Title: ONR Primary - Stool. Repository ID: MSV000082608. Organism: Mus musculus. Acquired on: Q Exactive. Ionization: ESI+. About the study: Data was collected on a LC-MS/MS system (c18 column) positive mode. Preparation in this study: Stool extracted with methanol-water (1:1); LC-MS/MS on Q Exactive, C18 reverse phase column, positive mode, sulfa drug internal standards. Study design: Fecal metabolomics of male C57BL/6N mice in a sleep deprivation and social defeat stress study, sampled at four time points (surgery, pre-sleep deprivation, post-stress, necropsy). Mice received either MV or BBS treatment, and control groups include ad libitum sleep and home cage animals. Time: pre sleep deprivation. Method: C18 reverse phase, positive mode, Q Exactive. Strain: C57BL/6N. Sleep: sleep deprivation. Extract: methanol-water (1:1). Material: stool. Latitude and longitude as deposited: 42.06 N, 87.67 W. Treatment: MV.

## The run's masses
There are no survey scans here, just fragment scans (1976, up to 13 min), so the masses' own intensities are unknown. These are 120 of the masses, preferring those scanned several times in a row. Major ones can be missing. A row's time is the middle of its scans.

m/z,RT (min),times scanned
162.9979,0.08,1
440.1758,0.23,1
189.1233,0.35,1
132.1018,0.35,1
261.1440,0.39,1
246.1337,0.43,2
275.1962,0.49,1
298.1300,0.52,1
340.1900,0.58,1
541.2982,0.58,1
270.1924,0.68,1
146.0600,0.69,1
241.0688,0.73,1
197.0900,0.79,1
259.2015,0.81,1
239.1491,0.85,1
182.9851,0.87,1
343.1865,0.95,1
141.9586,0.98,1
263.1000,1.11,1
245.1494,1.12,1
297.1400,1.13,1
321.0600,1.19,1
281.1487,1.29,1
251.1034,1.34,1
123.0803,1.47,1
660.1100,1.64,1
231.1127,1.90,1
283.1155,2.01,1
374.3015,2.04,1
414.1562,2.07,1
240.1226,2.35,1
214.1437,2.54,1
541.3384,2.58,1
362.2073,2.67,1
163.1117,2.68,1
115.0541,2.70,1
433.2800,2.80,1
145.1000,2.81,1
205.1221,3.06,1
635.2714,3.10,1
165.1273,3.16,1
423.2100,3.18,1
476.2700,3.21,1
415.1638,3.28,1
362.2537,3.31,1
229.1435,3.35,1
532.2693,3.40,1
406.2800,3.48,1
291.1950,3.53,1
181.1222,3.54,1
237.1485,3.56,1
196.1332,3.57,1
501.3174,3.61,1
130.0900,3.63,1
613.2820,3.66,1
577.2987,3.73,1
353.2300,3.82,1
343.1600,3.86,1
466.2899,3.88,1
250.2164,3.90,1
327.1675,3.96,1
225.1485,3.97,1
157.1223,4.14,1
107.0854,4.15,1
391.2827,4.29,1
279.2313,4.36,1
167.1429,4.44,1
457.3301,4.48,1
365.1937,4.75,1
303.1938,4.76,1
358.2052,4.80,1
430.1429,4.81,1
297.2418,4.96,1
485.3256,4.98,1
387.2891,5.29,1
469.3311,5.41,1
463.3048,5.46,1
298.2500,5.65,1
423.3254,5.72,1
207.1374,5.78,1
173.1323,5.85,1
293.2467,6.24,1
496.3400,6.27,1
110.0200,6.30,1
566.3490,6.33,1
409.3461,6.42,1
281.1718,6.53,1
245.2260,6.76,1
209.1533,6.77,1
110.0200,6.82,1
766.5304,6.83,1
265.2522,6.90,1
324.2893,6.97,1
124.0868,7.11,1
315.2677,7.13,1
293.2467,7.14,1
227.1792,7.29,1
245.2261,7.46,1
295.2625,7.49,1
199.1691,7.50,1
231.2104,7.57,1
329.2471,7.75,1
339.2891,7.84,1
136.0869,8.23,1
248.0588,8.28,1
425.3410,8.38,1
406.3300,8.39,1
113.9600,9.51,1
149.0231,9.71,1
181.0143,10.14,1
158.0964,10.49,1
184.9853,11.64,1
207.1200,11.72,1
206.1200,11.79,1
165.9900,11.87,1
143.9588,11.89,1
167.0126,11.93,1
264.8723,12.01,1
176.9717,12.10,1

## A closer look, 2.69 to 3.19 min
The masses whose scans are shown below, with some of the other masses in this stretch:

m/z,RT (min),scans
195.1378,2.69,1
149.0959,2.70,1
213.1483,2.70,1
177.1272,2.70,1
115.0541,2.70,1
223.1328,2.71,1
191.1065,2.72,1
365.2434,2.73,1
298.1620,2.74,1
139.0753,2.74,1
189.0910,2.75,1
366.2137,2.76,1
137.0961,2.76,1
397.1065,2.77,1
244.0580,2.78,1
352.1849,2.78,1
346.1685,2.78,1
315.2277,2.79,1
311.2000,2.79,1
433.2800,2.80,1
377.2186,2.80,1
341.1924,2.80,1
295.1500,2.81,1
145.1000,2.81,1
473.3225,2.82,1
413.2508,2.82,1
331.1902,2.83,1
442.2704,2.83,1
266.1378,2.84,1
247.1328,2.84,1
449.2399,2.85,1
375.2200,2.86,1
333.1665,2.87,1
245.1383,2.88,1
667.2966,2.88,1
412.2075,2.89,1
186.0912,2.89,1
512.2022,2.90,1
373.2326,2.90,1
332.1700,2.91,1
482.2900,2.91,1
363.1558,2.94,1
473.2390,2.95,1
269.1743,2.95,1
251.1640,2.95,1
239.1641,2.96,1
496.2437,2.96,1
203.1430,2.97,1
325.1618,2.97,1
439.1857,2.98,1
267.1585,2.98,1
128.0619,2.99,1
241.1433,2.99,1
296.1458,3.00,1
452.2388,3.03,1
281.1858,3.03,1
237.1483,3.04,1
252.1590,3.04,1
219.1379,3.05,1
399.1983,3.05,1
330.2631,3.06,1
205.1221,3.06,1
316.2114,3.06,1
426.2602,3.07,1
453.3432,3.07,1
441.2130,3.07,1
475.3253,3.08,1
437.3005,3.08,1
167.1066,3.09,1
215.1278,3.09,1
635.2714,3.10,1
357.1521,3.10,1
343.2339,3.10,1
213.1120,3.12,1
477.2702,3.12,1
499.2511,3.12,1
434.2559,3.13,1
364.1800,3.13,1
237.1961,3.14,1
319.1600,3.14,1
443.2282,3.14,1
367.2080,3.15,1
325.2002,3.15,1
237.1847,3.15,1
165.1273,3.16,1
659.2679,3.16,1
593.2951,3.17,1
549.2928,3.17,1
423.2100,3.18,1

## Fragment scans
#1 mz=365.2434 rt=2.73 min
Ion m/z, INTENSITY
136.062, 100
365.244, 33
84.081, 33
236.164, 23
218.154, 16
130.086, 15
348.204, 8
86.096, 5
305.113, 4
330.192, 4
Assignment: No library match. Candidate ion formulas, none certain: C19H30N6Na+, score 0.34. Fragments with one fitting formula: 136.062 C5H6N5+, 130.086 C6H12NO2+, 86.096 C5H12N+, 84.081 C5H10N+.

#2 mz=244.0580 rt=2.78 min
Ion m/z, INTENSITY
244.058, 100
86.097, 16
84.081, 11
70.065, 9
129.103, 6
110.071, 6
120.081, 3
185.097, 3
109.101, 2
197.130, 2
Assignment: Best ion formula, uncertain: C11H11NNaO4+. This ion alone may not settle the call.

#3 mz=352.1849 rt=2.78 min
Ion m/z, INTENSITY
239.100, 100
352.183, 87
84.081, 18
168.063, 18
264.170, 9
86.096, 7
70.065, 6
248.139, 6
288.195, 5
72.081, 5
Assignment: Best ion formula, uncertain: C15H27N3NaO5+. A better scan would help confirm this. Confidence 0.74.
Peak assignments: 70.065 = C4H8N+; 72.081 = C4H10N+; 84.081 = C5H10N+; 86.096 = C5H12N+; 168.063 = C6H11NNaO3+; 239.100 = C9H16N2NaO4+; 248.139 = C13H18N3O2+; 264.170 = C14H22N3O2+; 352.183 = precursor

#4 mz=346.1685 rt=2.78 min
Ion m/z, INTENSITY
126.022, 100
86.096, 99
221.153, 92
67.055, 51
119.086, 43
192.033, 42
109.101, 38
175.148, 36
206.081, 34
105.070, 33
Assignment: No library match. Candidate ion formulas, none certain: C16H28NO5S+, score 0.14. Fragments with one fitting formula: 119.086 C9H11+, 109.101 C8H13+, 105.070 C8H9+, 86.096 C5H12N+, 67.055 C5H7+.

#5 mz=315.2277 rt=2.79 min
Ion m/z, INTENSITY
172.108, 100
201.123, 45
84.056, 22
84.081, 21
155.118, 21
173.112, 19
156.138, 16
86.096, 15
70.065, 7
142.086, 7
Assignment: Ion formula C16H31N2O4+; adduct and structure open. A better scan would help confirm this.

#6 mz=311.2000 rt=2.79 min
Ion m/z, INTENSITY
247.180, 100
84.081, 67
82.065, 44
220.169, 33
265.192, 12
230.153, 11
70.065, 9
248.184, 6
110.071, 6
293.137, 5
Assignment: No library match. No confident formula. Fragments with one fitting formula: 110.071 C5H8N3+, 84.081 C5H10N+, 82.065 C5H8N+, 70.065 C4H8N+.

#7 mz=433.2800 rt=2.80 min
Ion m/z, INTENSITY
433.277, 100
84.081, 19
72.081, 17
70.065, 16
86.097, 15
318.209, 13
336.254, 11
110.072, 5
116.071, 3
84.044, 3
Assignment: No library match. Candidate ion formulas, none certain: C23H37N4O4+, score 0.35. Fragments with one fitting formula: 116.071 C5H10NO2+, 86.097 C5H12N+, 84.081 C5H10N+, 84.044 C4H6NO+, 72.081 C4H10N+, 70.065 C4H8N+.

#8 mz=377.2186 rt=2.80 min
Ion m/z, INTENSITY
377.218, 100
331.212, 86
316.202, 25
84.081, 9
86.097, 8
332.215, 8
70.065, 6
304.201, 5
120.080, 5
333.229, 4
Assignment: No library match. Candidate ion formulas, none certain: C19H29N4O4+, score 0.49. Losses from the precursor: CH2O2 to 331.212. Fragments with one fitting formula: 120.080 C8H10N+, 86.097 C5H12N+, 84.081 C5H10N+, 70.065 C4H8N+.

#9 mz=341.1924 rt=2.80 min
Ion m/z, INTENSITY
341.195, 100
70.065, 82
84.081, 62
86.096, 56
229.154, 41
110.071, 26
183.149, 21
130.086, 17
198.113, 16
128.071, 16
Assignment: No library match. Candidate ion formulas, none certain: C14H25N6O4+, score 0.31. Fragments with one fitting formula: 130.086 C6H12NO2+, 128.071 C6H10NO2+, 110.071 C5H8N3+, 86.096 C5H12N+, 84.081 C5H10N+, 70.065 C4H8N+.

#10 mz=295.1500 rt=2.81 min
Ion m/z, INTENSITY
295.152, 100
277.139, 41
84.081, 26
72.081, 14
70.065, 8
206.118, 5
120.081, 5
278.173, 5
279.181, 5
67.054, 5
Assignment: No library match. Candidate ion formulas, none certain: C11H23N2O7+, score 0.67. Top candidate: [M+H]+ of C11H22N2O7. Assuming C11H23N2O7+: fragment formulas: 277.139 C11H21N2O6+, 120.081 C8H10N+, 84.081 C5H10N+, 72.081 C4H10N+, 70.065 C4H8N+, 67.054 C5H7+. Losses from the precursor: H2O to 277.139.

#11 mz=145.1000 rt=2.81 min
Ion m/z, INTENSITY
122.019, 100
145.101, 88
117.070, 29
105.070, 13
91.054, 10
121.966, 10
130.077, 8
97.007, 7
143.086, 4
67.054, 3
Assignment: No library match. No confident formula. Losses from the precursor: C2H4 to 117.070. Fragments with one fitting formula: 117.070 C9H9+, 105.070 C8H9+, 91.054 C7H7+.

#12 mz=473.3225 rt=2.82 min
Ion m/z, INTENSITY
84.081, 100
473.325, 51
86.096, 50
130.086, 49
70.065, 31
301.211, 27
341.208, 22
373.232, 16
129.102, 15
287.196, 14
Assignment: Best ion formula, uncertain: C24H45N2O7+. Confidence 0.53.
Peak assignments: 70.065 = C4H8N+; 84.081 = C5H10N+; 86.096 = C5H12N+; 129.102 = C6H13N2O+; 130.086 = C6H12NO2+; 287.196 = C14H27N2O4+; 341.208 = C17H29N2O5+; 373.232 = C18H33N2O6+; 473.325 = precursor

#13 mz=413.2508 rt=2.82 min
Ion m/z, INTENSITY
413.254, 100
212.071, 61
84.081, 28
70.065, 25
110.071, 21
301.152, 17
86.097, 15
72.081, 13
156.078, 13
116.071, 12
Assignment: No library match. No confident formula. Fragments with one fitting formula: 116.071 C5H10NO2+, 110.071 C5H8N3+, 86.097 C5H12N+, 84.081 C5H10N+, 72.081 C4H10N+, 70.065 C4H8N+.

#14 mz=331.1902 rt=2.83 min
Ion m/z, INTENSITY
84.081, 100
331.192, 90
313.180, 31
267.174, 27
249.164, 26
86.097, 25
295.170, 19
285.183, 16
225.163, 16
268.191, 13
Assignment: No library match. No confident formula. Losses from the precursor: H2O to 313.180, 2 H2O to 295.170, CH2O2 + H2O to 267.174. Fragments with one fitting formula: 86.097 C5H12N+, 84.081 C5H10N+.

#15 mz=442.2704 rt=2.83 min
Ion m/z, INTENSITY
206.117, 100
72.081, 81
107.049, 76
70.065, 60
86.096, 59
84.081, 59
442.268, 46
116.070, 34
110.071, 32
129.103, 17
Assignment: C25H36N3O4+; most likely C25H35N3O4 as [M+H]+. No structure assigned. Confidence 0.80.
Chance of each structure for C25H35N3O4 [M+H]+: 0.09 NCCCCN(CCCNC(=O)CCc1ccc(O)cc1)C(=O)CCc1ccc(O)cc1 (in silico); 0.05 O=C(CCc1ccc(O)cc1)NCCCCNCCCNC(=O)CCc1ccc(O)cc1 (in silico); 0.86 not listed
Peak assignments: 70.065 = C4H8N+; 72.081 = C4H10N+; 84.081 = C5H10N+; 86.096 = C5H12N+; 107.049 = C7H7O+; 110.071 = C5H8N3+; 116.070 = C5H10NO2+; 129.103 = C6H13N2O+; 206.117 = C12H16NO2+; 442.268 = precursor

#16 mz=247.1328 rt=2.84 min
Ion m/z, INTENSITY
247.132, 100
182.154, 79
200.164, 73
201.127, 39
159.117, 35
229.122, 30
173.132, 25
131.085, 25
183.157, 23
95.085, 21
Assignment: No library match. No confident formula. Losses from the precursor: H2O to 229.122, CH2O2 to 201.127, C2H2O3 to 173.132. Fragments with one fitting formula: 173.132 C13H17+, 159.117 C12H15+, 131.085 C10H11+, 95.085 C7H11+.

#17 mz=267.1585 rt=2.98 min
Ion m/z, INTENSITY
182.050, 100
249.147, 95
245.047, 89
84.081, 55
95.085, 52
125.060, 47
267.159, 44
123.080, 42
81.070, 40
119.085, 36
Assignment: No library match. No confident formula. Losses from the precursor: H2O to 249.147. Fragments with one fitting formula: 125.060 C7H9O2+, 123.080 C8H11O+, 119.085 C9H11+, 95.085 C7H11+, 84.081 C5H10N+, 81.070 C6H9+.

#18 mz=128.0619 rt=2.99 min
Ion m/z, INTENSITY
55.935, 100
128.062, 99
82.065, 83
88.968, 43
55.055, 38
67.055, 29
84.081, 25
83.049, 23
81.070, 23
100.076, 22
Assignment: Reads as inorganic or metal-containing ion. A better scan would help confirm this. Confidence 0.78.

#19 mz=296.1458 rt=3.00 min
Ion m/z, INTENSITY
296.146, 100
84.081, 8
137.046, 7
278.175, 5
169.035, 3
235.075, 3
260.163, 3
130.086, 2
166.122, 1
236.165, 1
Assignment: Best ion formula, uncertain: C19H22NS+. A better scan would help confirm this.

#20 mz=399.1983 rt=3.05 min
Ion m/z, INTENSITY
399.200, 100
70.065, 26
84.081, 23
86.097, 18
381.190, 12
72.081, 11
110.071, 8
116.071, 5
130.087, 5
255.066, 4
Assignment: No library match. Candidate ion formulas, none certain: C16H27N6O6+, score 0.34. Fragments with one fitting formula: 130.087 C6H12NO2+, 116.071 C5H10NO2+, 110.071 C5H8N3+, 86.097 C5H12N+, 84.081 C5H10N+, 72.081 C4H10N+, 70.065 C4H8N+.

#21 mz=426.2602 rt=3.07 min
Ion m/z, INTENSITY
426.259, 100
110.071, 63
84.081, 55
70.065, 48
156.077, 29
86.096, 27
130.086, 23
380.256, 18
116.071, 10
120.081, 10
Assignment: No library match. Candidate ion formulas, none certain: C21H36N3O6+, score 0.33. Losses from the precursor: CH2O2 to 380.256. Fragments with one fitting formula: 156.077 C6H10N3O2+, 130.086 C6H12NO2+, 120.081 C8H10N+, 116.071 C5H10NO2+, 110.071 C5H8N3+, 86.096 C5H12N+, 84.081 C5H10N+, 70.065 C4H8N+.

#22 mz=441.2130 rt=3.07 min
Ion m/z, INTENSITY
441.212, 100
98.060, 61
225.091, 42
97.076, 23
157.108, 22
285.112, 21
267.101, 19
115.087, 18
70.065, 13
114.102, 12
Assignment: C23H29N4O5+; most likely C23H28N4O5 as [M+H]+. No structure assigned. Confidence 0.77.
Chance of each structure for C23H28N4O5 [M+H]+: 0.13 N=C(N)NCCCCNC(=O)C1c2cc(CCC(=O)O)ccc2OC1c1ccc(O)cc1 (in silico); 0.03 N=C(N)NCCCCNC(=O)C1C(c2ccc(O)cc2)C(C(=O)O)C1c1ccc(O)cc1 (in silico); 0.84 not listed
Peak assignments: 70.065 = C4H8N+; 97.076 = C5H9N2+; 98.060 = C5H8NO+; 114.102 = C5H12N3+; 115.087 = C5H11N2O+; 157.108 = C6H13N4O+; 225.091 = C15H13O2+; 267.101 = C17H15O3+; 285.112 = C17H17O4+; 441.212 = precursor

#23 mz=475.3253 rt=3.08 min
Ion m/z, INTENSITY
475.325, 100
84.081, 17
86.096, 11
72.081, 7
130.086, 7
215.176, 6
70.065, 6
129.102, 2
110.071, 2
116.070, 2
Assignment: [M+Na]+ of C24H44N4O4; best candidate, uncertain: O=C1CCCCC(=O)NCCCCCCNC(=O)CCCCC(=O)NCCCCCCN1. Confidence 0.59. Likely class: Lactams. This ion alone may not settle the call.
Peak assignments: 70.065 = C4H8N+; 72.081 = C4H10N+; 84.081 = C5H10N+; 86.096 = C5H12N+; 110.071 = C5H8N3+; 116.070 = C5H10NO2+; 129.102 = C6H13N2O+; 130.086 = C6H12NO2+; 215.176 = C11H23N2O2+; 475.325 = precursor

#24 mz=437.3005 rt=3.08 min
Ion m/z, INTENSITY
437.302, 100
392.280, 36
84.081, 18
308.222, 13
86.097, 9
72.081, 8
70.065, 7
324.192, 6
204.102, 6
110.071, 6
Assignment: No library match. Candidate ion formulas, none certain: C24H41N2O5+, score 0.67. Assuming C24H41N2O5+: assigned product ions: 392.280 C23H38NO4+, 308.222 C18H30NO3+, 204.102 C12H14NO2+, 86.097 C5H12N+, 84.081 C5H10N+, 72.081 C4H10N+, 70.065 C4H8N+. Losses from the precursor: CH3NO to 392.280.

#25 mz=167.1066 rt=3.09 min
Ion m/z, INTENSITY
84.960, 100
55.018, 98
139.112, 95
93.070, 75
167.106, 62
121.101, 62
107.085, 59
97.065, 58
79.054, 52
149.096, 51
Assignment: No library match. No confident formula. Losses from the precursor: H2O to 149.096, CO to 139.112, CH2O2 to 121.101, C2H4O2 to 107.085. Fragments with one fitting formula: 149.096 C10H13O+, 139.112 C9H15O+, 121.101 C9H13+, 107.085 C8H11+, 97.065 C6H9O+, 93.070 C7H9+, 79.054 C6H7+, 55.018 C3H3O+.

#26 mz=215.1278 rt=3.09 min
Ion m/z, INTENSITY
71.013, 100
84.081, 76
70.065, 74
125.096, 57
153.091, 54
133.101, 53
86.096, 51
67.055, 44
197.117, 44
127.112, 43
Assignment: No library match. No confident formula. Losses from the precursor: H2O to 197.117. Fragments with one fitting formula: 127.112 C8H15O+, 125.096 C8H13O+, 86.096 C5H12N+, 84.081 C5H10N+, 71.013 C3H3O2+, 70.065 C4H8N+, 67.055 C5H7+.

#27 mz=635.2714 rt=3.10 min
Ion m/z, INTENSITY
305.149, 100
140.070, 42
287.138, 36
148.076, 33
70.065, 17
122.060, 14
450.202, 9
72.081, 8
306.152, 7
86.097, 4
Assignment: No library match. No confident formula. Fragments with one fitting formula: 140.070 C7H10NO2+, 122.060 C7H8NO+, 72.081 C4H10N+, 70.065 C4H8N+.

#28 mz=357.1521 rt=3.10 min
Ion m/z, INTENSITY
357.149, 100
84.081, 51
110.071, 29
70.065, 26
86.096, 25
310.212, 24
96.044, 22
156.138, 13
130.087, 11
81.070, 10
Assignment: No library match. No confident formula. Fragments with one fitting formula: 156.138 C9H18NO+, 130.087 C6H12NO2+, 110.071 C5H8N3+, 96.044 C5H6NO+, 86.096 C5H12N+, 84.081 C5H10N+, 81.070 C6H9+, 70.065 C4H8N+.

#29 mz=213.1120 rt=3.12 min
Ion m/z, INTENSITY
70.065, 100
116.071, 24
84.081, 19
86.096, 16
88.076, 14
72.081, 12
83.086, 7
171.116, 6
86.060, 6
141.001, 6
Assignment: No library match. No confident formula. Fragments with one fitting formula: 88.076 C4H10NO+, 84.081 C5H10N+, 83.086 C6H11+, 72.081 C4H10N+, 70.065 C4H8N+.

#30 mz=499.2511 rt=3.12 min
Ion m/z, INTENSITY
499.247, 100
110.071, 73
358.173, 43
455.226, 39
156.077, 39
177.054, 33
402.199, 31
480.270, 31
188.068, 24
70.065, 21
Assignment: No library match. No confident formula. Fragments with one fitting formula: 156.077 C6H10N3O2+, 110.071 C5H8N3+, 70.065 C4H8N+.

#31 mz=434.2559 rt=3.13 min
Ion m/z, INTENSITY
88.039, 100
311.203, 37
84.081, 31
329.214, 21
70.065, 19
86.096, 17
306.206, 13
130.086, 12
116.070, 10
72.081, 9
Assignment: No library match. Candidate ion formulas, none certain: C21H40NO6S+, score 0.29. Fragments with one fitting formula: 130.086 C6H12NO2+, 116.070 C5H10NO2+, 88.039 C3H6NO2+, 86.096 C5H12N+, 84.081 C5H10N+, 72.081 C4H10N+, 70.065 C4H8N+.

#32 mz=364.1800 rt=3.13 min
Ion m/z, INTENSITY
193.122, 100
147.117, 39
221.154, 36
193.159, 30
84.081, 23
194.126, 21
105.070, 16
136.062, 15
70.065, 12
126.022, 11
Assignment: Best ion formula, uncertain: C16H30NO6S+. A better scan would help confirm this. Confidence 0.64.
Peak assignments: 70.065 = C4H8N+; 84.081 = C5H10N+; 105.070 = C8H9+; 126.022 = C2H8NO3S+; 147.117 = C11H15+; 193.122 = C12H17O2+; 193.159 = C13H21O+; 221.154 = C14H21O2+

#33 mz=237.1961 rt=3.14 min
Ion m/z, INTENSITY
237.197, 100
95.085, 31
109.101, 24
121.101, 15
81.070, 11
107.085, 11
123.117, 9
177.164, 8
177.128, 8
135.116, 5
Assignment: Best ion formula, uncertain: C14H25N2O+. This ion alone may not settle the call. Confidence 0.79.
Peak assignments: 81.070 = C6H9+; 95.085 = C7H11+; 107.085 = C8H11+; 109.101 = C8H13+; 121.101 = C9H13+; 123.117 = C9H15+; 135.116 = C10H15+; 177.128 = C12H17O+; 177.164 = C13H21+; 237.197 = precursor

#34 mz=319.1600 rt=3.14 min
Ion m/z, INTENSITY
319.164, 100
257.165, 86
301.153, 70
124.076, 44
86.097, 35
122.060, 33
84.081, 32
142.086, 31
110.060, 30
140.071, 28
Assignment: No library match. No confident formula. Fragments with one fitting formula: 142.086 C7H12NO2+, 140.071 C7H10NO2+, 124.076 C7H10NO+, 122.060 C7H8NO+, 110.060 C6H8NO+, 86.097 C5H12N+, 84.081 C5H10N+.

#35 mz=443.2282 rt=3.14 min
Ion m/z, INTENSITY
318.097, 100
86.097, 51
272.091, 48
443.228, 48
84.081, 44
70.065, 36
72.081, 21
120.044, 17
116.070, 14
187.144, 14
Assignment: Best ion formula, uncertain: C23H31N4O5+. A better scan would help confirm this. Confidence 0.76.
Peak assignments: 70.065 = C4H8N+; 72.081 = C4H10N+; 84.081 = C5H10N+; 86.097 = C5H12N+; 116.070 = C5H10NO2+; 120.044 = C7H6NO+; 187.144 = C9H19N2O2+; 272.091 = C15H14NO4+; 318.097 = C14H14N4O5+•; 443.228 = precursor

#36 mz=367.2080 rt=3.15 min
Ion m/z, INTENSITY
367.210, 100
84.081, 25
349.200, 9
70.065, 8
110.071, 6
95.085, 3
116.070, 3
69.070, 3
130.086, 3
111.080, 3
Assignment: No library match. No confident formula. Fragments with one fitting formula: 130.086 C6H12NO2+, 116.070 C5H10NO2+, 110.071 C5H8N3+, 95.085 C7H11+, 84.081 C5H10N+, 70.065 C4H8N+, 69.070 C5H9+.

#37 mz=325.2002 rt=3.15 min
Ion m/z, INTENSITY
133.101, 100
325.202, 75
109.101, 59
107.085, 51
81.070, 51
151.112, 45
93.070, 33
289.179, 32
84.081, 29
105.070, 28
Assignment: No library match. No confident formula. Losses from the precursor: 2 H2O to 289.179. Fragments with one fitting formula: 151.112 C10H15O+, 133.101 C10H13+, 109.101 C8H13+, 107.085 C8H11+, 105.070 C8H9+, 93.070 C7H9+, 84.081 C5H10N+, 81.070 C6H9+.

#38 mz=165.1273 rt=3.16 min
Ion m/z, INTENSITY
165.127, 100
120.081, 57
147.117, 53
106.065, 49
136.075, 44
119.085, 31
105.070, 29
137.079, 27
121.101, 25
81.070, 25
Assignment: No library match. No confident formula. Losses from the precursor: H2O to 147.117, C2H6O to 119.085. Fragments with one fitting formula: 147.117 C11H15+, 121.101 C9H13+, 120.081 C8H10N+, 119.085 C9H11+, 106.065 C7H8N+, 105.070 C8H9+, 81.070 C6H9+.

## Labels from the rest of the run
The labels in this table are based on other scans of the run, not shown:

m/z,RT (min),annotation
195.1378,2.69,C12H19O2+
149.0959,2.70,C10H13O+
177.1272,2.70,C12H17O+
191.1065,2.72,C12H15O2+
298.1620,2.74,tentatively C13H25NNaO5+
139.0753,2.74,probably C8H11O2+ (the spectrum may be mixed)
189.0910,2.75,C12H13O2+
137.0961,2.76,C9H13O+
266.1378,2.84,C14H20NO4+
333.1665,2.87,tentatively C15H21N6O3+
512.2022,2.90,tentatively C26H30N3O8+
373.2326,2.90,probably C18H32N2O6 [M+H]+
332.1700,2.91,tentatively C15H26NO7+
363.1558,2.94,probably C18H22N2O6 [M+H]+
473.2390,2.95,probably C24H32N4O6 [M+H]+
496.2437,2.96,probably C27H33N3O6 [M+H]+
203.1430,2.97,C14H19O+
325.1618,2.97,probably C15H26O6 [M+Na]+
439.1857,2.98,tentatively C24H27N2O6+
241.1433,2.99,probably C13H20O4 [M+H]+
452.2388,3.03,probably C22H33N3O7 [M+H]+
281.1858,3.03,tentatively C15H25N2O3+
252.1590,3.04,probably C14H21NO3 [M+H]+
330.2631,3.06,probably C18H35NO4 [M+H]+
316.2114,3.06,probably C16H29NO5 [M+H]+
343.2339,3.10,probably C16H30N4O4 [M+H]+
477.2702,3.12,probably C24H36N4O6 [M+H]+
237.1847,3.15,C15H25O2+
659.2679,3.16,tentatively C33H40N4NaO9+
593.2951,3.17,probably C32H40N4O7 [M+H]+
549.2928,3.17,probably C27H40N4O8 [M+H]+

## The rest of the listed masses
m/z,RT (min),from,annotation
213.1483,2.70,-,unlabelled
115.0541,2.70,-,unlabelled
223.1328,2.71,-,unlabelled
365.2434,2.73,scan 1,unlabelled
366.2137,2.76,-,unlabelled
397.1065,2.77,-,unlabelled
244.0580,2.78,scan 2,tentatively C11H11NNaO4+
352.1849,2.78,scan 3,tentatively C15H27N3NaO5+
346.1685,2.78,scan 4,unlabelled
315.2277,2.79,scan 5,probably C16H31N2O4+
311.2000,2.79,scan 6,unlabelled
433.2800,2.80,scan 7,unlabelled
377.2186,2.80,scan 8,unlabelled
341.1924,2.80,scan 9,unlabelled
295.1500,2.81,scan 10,unlabelled
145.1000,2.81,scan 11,unlabelled
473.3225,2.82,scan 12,tentatively C24H45N2O7+
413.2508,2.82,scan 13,unlabelled
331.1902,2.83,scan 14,unlabelled
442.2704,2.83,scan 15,probably C25H35N3O4 [M+H]+
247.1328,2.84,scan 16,unlabelled
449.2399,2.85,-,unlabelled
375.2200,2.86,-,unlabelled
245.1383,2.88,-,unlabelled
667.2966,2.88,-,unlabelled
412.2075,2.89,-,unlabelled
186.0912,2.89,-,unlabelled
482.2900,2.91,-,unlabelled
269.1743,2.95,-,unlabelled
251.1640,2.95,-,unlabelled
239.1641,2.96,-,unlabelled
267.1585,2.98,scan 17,unlabelled
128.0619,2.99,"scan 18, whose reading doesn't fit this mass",unlabelled
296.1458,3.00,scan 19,tentatively C19H22NS+
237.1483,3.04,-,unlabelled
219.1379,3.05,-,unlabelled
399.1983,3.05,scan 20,unlabelled
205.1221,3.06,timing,probably [M+H-2H2O]+ of the molecule that gives 241.1433 (C13H20O4)
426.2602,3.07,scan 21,unlabelled
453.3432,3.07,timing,"probably [M+H]+ of the molecule that gives 475.3253 (tentatively O=C1CCCCC(=O)NCCCCCCNC(=O)CCCCC(=O)NCCCCCCN1), usually a lab contaminant"
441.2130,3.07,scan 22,probably C23H28N4O5 [M+H]+
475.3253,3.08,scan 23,"tentatively O=C1CCCCC(=O)NCCCCCCNC(=O)CCCCC(=O)NCCCCCCN1, C24H44N4O4 [M+Na]+, usually a lab contaminant"
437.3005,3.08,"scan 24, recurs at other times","unlabelled (perhaps background, or a peak's tail)"
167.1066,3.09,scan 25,unlabelled
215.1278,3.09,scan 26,unlabelled
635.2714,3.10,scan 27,unlabelled
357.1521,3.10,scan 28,unlabelled
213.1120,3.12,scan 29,unlabelled
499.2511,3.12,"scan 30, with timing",probably [M+Na]+ of the molecule that gives 477.2702 (C24H36N4O6)
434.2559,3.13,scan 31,unlabelled
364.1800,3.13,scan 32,tentatively C16H30NO6S+
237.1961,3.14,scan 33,tentatively C14H25N2O+
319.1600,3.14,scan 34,unlabelled
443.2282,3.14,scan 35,tentatively C23H31N4O5+
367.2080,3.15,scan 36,unlabelled
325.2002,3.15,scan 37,unlabelled
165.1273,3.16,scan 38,unlabelled
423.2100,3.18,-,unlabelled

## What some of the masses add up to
- At 2.99 min, 2 masses probably come from one molecule, C13H20O4: 241.1433 [M+H]+ and 205.1221 [M+H-2H2O]+.
- At 3.08 min, 2 masses probably come from one molecule, tentatively O=C1CCCCC(=O)NCCCCCCNC(=O)CCCCC(=O)NCCCCCCN1 (C24H44N4O4), usually a lab contaminant: 475.3253 [M+Na]+ and 453.3432 [M+H]+.
- At 3.12 min, 2 masses probably come from one molecule, C24H36N4O6: 477.2702 [M+H]+ and 499.2511 [M+Na]+.